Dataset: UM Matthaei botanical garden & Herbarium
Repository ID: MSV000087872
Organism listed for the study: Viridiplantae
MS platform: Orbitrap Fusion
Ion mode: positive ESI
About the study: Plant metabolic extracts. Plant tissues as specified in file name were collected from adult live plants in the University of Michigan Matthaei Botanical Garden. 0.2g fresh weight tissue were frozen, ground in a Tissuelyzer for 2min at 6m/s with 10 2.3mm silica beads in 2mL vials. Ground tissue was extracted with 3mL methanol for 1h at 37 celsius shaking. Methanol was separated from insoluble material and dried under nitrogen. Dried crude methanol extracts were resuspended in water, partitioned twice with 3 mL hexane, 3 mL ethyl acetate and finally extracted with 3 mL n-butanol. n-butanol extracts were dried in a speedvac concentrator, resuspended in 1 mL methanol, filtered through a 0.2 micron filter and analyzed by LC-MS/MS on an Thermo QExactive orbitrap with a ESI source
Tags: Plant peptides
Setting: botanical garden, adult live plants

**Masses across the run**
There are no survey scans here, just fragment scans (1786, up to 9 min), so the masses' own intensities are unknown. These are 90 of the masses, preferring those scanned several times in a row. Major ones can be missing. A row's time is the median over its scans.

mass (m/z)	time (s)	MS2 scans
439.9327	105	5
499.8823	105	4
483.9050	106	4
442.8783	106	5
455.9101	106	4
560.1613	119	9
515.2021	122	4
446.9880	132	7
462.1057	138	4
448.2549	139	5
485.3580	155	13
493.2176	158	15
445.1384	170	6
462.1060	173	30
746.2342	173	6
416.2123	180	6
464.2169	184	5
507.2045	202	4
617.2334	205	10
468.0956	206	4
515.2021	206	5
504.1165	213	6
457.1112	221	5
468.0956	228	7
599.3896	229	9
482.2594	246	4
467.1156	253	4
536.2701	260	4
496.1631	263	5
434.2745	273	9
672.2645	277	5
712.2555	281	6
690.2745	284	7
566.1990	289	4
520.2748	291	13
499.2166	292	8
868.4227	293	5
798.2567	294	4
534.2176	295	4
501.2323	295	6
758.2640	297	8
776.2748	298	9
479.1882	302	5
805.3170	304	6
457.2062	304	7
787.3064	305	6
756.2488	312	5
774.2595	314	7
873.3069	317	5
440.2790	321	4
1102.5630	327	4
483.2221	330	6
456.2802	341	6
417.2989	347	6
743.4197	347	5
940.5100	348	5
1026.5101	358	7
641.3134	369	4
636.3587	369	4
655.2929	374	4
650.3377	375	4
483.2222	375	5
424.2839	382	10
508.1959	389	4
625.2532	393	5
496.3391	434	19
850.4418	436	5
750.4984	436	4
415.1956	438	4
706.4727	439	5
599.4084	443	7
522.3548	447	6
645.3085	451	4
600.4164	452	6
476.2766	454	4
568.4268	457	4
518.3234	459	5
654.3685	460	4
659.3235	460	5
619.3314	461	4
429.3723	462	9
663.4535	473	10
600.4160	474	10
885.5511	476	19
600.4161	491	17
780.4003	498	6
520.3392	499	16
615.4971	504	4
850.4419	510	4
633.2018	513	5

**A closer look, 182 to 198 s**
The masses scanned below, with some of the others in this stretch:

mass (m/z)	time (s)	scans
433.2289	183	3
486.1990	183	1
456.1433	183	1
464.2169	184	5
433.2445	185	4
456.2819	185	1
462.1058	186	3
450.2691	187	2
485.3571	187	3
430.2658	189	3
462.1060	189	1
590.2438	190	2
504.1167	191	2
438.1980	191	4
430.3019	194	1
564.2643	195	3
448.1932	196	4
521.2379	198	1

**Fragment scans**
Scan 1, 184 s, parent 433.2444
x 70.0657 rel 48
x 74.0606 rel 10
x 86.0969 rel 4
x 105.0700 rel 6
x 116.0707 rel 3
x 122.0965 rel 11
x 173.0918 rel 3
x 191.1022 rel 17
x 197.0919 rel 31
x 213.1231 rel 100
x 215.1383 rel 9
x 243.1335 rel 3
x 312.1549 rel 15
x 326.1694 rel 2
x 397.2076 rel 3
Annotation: Ion formula probably C22H33N4O5+. The call may need more than this one scan. (p = 0.60).
Peaks:
- m/z 70.0657 C4H8N+
- m/z 74.0606 C3H8NO+
- m/z 86.0969 C5H12N+
- m/z 105.0700 C8H9+
- m/z 122.0965 C8H12N+
- m/z 191.1022 C7H15N2O4+
- m/z 197.0919 C9H13N2O3+
- m/z 213.1231 C10H17N2O3+
- m/z 215.1383 C10H19N2O3+
- m/z 312.1549 C14H22N3O5+

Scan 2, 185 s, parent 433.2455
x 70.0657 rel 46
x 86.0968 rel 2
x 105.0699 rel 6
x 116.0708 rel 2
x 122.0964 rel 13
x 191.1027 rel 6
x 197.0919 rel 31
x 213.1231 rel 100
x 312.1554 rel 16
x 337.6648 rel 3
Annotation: Fragments with one fitting formula: 122.0964 C8H12N+, 105.0699 C8H9+. No confident formula. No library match.

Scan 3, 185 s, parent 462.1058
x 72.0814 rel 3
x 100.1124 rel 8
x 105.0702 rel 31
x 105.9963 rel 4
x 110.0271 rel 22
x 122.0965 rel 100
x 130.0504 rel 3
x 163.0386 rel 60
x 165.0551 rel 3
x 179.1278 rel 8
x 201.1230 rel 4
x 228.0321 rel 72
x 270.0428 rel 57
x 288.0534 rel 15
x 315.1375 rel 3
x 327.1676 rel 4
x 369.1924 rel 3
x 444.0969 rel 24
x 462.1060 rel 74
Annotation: C18H24NO11S+; most likely C18H23NO11S as [M+H]+. No structure assigned. (p = 0.89).
Peaks:
- m/z 100.1124 C6H14N+
- m/z 105.0702 C8H9+
- m/z 110.0271 C2H8NO2S+
- m/z 122.0965 C8H12N+
- m/z 163.0386 C9H7O3+
- m/z 179.1278 C8H19O4+
- m/z 228.0321 C9H10NO4S+
- m/z 270.0428 C11H12NO5S+
- m/z 288.0534 C11H14NO6S+
- m/z 444.0969 C18H22NO10S+
- m/z 462.1060 C18H24NO11S+ precursor

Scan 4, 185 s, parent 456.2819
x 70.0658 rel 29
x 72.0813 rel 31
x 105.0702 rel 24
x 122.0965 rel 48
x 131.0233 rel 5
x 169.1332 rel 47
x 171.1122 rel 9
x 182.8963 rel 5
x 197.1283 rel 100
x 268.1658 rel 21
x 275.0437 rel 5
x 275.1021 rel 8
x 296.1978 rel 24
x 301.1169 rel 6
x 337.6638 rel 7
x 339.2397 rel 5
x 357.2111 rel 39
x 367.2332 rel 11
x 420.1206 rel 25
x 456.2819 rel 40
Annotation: Fragments with one fitting formula: 169.1332 C9H17N2O+, 122.0965 C8H12N+, 105.0702 C8H9+, 72.0813 C4H10N+. No confident formula. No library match.

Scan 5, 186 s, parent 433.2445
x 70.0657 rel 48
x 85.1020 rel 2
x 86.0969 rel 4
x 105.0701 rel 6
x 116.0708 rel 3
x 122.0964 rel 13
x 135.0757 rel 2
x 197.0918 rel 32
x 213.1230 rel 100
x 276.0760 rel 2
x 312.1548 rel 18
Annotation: Fragments with one fitting formula: 122.0964 C8H12N+, 105.0701 C8H9+. No confident formula. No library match.

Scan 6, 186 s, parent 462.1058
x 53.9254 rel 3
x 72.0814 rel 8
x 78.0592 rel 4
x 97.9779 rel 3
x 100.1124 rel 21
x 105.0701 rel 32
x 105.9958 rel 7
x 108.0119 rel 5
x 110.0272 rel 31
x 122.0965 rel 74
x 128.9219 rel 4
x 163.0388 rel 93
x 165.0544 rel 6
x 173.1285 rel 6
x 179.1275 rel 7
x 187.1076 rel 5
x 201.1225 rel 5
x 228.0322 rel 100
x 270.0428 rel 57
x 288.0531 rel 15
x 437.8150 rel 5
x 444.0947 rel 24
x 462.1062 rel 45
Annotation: C18H24NO11S+; most likely C18H23NO11S as [M+H]+. No structure assigned. (p = 0.90).
Peaks:
- m/z 72.0814 C4H10N+
- m/z 100.1124 C6H14N+
- m/z 105.0701 C8H9+
- m/z 105.9958 C2H4NO2S+
- m/z 108.0119 C2H6NO2S+
- m/z 110.0272 C2H8NO2S+
- m/z 122.0965 C8H12N+
- m/z 163.0388 C9H7O3+
- m/z 165.0544 C9H9O3+
- m/z 179.1275 C8H19O4+
- m/z 228.0322 C9H10NO4S+
- m/z 270.0428 C11H12NO5S+
- m/z 288.0531 C11H14NO6S+
- m/z 444.0947 C18H22NO10S+
- m/z 462.1062 C18H24NO11S+ precursor

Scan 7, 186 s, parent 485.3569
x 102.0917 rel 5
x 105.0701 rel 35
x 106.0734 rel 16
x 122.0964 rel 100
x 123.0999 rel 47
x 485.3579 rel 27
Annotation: Fragments with one fitting formula: 122.0964 C8H12N+, 105.0701 C8H9+, 102.0917 C5H12NO+. No confident formula. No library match.

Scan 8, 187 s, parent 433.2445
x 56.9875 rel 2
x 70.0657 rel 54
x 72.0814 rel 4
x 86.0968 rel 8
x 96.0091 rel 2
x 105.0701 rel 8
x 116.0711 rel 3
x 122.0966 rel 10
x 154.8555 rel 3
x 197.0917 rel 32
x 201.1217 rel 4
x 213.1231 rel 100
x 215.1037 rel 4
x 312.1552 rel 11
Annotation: Fragments with one fitting formula: 122.0966 C8H12N+, 105.0701 C8H9+, 86.0968 C5H12N+. No confident formula. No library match.

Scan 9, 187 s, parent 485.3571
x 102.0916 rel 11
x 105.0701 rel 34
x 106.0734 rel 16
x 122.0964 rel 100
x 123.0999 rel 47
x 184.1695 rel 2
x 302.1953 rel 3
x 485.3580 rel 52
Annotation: Ion formula probably C26H49N2O6+. A better scan would help confirm this. (p = 0.70).
Structure candidates for C26H48N2O6 [M+H]+, most likely first:
- CC1(C)CC(OC(=O)CCC(=O)OC2CC(C)(C)N(CCO)C(C)(C)C2)CC(C)(C)N1CCO, p=44%
- none of these, p=56%
Peaks:
- m/z 102.0916 C5H12NO+
- m/z 105.0701 C8H9+
- m/z 122.0964 C8H12N+
- m/z 485.3580 C26H49N2O6+ precursor

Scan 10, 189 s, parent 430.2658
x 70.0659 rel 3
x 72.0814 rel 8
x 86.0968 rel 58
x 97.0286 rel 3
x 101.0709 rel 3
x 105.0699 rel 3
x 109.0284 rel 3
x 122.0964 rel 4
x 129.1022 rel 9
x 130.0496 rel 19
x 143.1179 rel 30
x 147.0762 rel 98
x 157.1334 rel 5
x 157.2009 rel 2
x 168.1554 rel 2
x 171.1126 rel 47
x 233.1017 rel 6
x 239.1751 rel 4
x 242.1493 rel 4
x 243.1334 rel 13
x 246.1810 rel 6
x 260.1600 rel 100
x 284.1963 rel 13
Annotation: C19H36N5O6+; most likely C19H35N5O6 as [M+H]+. No structure assigned. (p = 0.97). Likely class: Polypeptides.
Structure candidates for C19H35N5O6 [M+H]+, most likely first:
- CC(C)CC(NC(=O)C(NC(=O)C(C)N)C(C)C)C(=O)NC(CCC(N)=O)C(=O)O (in silico), p=9%
- CCC(C)C(NC(=O)C(NC(=O)C(C)N)C(C)C)C(=O)NC(CCC(N)=O)C(=O)O (in silico), p=3%
- none of these, p=88%
Peaks:
- m/z 72.0814 C4H10N+
- m/z 86.0968 C5H12N+
- m/z 122.0964 C8H12N+
- m/z 129.1022 C6H13N2O+
- m/z 130.0496 C5H8NO3+
- m/z 143.1179 C7H15N2O+
- m/z 147.0762 C5H11N2O3+
- m/z 157.1334 C8H17N2O+
- m/z 171.1126 C8H15N2O2+
- m/z 233.1017 C10H17O6+
- m/z 239.1751 C13H23N2O2+
- m/z 242.1493 C11H20N3O3+
- m/z 243.1334 C11H19N2O4+
- m/z 246.1810 C11H24N3O3+
- m/z 260.1600 C11H22N3O4+
- m/z 284.1963 C14H26N3O3+

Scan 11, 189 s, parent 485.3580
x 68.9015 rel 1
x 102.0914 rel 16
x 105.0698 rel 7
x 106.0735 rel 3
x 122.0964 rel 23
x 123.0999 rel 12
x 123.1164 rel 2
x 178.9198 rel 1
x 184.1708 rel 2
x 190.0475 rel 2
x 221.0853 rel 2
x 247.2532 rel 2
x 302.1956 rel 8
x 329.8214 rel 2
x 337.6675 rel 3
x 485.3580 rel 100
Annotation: Tentatively CC1(C)CC(OC(=O)CCC(=O)OC2CC(C)(C)N(CCO)C(C)(C)C2)CC(C)(C)N1CCO (C26H48N2O6, [M+H]+). A better scan would help confirm this. (p = 0.64).
Structure candidates for C26H48N2O6 [M+H]+, most likely first:
- CC1(C)CC(OC(=O)CCC(=O)OC2CC(C)(C)N(CCO)C(C)(C)C2)CC(C)(C)N1CCO, p=64%
- CCON1C(C)(C)CC(OC(=O)CCC(=O)OC2CC(C)(C)N(OCC)C(C)(C)C2)CC1(C)C, p=3%
- none of these, p=33%
Peaks:
- m/z 102.0914 C5H12NO+
- m/z 105.0698 C8H9+
- m/z 122.0964 C8H12N+
- m/z 123.1164 C9H15+
- m/z 302.1956 C15H28NO5+
- m/z 485.3580 C26H49N2O6+ precursor

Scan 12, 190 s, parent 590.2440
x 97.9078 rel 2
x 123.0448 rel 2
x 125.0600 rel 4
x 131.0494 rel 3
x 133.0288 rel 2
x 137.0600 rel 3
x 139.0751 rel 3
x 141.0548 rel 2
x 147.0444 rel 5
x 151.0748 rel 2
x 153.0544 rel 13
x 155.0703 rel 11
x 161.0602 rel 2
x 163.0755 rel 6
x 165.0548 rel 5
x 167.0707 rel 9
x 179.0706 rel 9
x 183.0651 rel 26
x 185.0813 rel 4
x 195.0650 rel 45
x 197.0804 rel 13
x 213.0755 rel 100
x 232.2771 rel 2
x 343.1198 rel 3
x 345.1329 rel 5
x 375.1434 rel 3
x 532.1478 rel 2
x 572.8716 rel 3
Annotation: C26H40NO14+; most likely C26H36O14 as [M+NH4]+. No structure assigned. (p = 0.99). Likely class: Lignan glycosides.
Peaks:
- m/z 147.0444 C9H7O2+
- m/z 153.0544 C8H9O3+
- m/z 155.0703 C8H11O3+
- m/z 163.0755 C10H11O2+
- m/z 165.0548 C9H9O3+
- m/z 167.0707 C9H11O3+
- m/z 179.0706 C10H11O3+
- m/z 183.0651 C9H11O4+
- m/z 195.0650 C10H11O4+
- m/z 197.0804 C10H13O4+
- m/z 213.0755 C10H13O5+

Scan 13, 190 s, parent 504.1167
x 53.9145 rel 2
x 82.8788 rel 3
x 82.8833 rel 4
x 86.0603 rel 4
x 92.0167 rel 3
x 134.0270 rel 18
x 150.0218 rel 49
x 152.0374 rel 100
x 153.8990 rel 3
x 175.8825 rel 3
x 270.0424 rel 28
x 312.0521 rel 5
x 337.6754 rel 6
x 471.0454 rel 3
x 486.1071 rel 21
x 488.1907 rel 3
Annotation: Losses from the precursor: H2O to 486.1071. Ranked ion formulas (unconfirmed): C20H26NO12S+ 0.30. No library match.

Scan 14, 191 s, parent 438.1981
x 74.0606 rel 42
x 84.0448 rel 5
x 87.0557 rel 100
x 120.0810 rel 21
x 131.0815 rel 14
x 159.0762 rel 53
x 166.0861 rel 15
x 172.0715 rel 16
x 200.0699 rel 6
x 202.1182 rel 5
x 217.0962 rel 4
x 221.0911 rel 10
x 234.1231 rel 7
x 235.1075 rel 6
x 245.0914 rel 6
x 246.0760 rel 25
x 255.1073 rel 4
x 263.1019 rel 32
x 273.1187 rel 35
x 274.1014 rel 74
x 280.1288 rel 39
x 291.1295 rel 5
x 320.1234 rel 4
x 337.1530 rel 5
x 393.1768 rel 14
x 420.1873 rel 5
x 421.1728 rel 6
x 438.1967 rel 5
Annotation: C19H28N5O7+; most likely C19H27N5O7 as [M+H]+. No structure assigned. (p = 0.99). Likely class: Polypeptides.
Structure candidates for C19H27N5O7 [M+H]+, most likely first:
- CC(O)C(N)C(=O)NCC(=O)NC(CC(N)=O)C(=O)NC(Cc1ccccc1)C(=O)O (in silico), p=16%
- none of these, p=84%
Peaks:
- m/z 74.0606 C3H8NO+
- m/z 84.0448 C4H6NO+
- m/z 87.0557 C3H7N2O+
- m/z 120.0810 C8H10N+
- m/z 131.0815 C5H11N2O2+
- m/z 159.0762 C6H11N2O3+
- m/z 166.0861 C9H12NO2+
- m/z 172.0715 C6H10N3O3+
- m/z 200.0699 C12H10NO2+
- m/z 202.1182 C8H16N3O3+
- m/z 234.1231 C12H16N3O2+
- m/z 235.1075 C12H15N2O3+
- m/z 245.0914 C13H13N2O3+
- m/z 246.0760 C13H12NO4+
- m/z 263.1019 C13H15N2O4+
- m/z 273.1187 C10H17N4O5+
- m/z 280.1288 C13H18N3O4+
- m/z 291.1295 C10H19N4O6+
- m/z 320.1234 C15H18N3O5+
- m/z 393.1768 C18H25N4O6+
- m/z 420.1873 C19H26N5O6+
- m/z 421.1728 C19H25N4O7+
- m/z 438.1967 C19H28N5O7+ precursor

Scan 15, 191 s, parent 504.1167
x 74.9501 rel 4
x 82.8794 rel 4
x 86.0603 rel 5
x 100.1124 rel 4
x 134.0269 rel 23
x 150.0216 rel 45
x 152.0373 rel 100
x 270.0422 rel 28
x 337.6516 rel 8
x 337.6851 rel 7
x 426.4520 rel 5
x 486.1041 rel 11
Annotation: Fragments with one fitting formula: 86.0603 C4H8NO+. Ranked ion formulas (unconfirmed): C20H26NO12S+ 0.29. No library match.

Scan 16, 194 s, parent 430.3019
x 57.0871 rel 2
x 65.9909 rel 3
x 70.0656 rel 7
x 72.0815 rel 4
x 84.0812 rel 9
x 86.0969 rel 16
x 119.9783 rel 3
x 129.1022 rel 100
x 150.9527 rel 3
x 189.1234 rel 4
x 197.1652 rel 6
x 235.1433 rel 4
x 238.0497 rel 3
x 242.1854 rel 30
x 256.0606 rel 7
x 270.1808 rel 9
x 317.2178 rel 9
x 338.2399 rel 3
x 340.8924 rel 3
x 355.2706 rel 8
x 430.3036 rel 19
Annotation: C20H40N5O5+; most likely C20H39N5O5 as [M+H]+. No structure assigned. (p = 0.98). Likely class: Polypeptides.
Peaks:
- m/z 70.0656 C4H8N+
- m/z 84.0812 C5H10N+
- m/z 86.0969 C5H12N+
- m/z 129.1022 C6H13N2O+
- m/z 197.1652 C11H21N2O+
- m/z 235.1433 C13H19N2O2+
- m/z 242.1854 C12H24N3O2+
- m/z 270.1808 C13H24N3O3+
- m/z 317.2178 C14H29N4O4+
- m/z 355.2706 C18H35N4O3+
- m/z 430.3036 C20H40N5O5+ precursor

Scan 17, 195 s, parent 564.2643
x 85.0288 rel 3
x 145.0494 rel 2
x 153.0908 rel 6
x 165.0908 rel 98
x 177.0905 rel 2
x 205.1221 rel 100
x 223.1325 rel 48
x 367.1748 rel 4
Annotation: C25H42NO13+; most likely C25H38O13 as [M+NH4]+. No structure assigned. (p = 0.95).
Peaks:
- m/z 153.0908 C9H13O2+
- m/z 165.0908 C10H13O2+
- m/z 205.1221 C13H17O2+
- m/z 223.1325 C13H19O3+
- m/z 367.1748 C19H27O7+

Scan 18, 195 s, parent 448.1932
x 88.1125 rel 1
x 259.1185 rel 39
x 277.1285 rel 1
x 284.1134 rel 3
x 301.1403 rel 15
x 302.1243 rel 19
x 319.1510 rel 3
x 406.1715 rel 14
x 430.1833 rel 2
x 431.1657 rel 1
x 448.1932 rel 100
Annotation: C19H26N7O6+; most likely C19H25N7O6 as [M+H]+. No structure assigned. (p = 0.97). Likely class: Carboxylic acids and derivatives.
Structure candidates for C19H25N7O6 [M+H]+, most likely first:
- NC1=NC2NCC(CNc3ccc(C(=O)NC(CCC(=O)O)C(=O)O)cc3)NC2C(=O)N1, p=13%
- NC1(CNc2ccc(C(=O)NC(CCC(=O)O)C(=O)O)cc2)NC(=O)C2=C(NCCN2)N1, p=3%
- none of these, p=84%
Peaks:
- m/z 302.1243 C14H16N5O3+
- m/z 319.1510 C14H19N6O3+
- m/z 406.1715 C18H24N5O6+
- m/z 430.1833 C19H24N7O5+
- m/z 448.1932 C19H26N7O6+ precursor

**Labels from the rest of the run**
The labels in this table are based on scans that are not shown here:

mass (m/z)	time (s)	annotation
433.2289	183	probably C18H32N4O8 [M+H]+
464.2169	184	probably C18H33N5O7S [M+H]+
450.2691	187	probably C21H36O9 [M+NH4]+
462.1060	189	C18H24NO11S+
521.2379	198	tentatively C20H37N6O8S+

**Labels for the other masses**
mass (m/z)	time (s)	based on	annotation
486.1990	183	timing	probably [M+Na]+ of the molecule that gives 464.2169 (C18H33N5O7S)
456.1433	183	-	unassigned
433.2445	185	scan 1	tentatively C22H33N4O5+
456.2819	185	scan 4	unassigned
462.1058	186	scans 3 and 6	probably C18H23NO11S [M+H]+
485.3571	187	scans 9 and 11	tentatively CC1(C)CC(OC(=O)CCC(=O)OC2CC(C)(C)N(CCO)C(C)(C)C2)CC(C)(C)N1CCO, C26H48N2O6 [M+H]+, usually a lab contaminant
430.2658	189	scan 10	probably C19H35N5O6 [M+H]+
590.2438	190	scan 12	probably C26H36O14 [M+NH4]+
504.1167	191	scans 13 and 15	unassigned
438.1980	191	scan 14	probably C19H27N5O7 [M+H]+
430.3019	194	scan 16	probably C20H39N5O5 [M+H]+
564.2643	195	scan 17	probably C25H38O13 [M+NH4]+
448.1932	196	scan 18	probably C19H25N7O6 [M+H]+

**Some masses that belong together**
- At 184 s, 2 masses probably come from one molecule, C18H33N5O7S: 464.2169 [M+H]+ and 486.1990 [M+Na]+.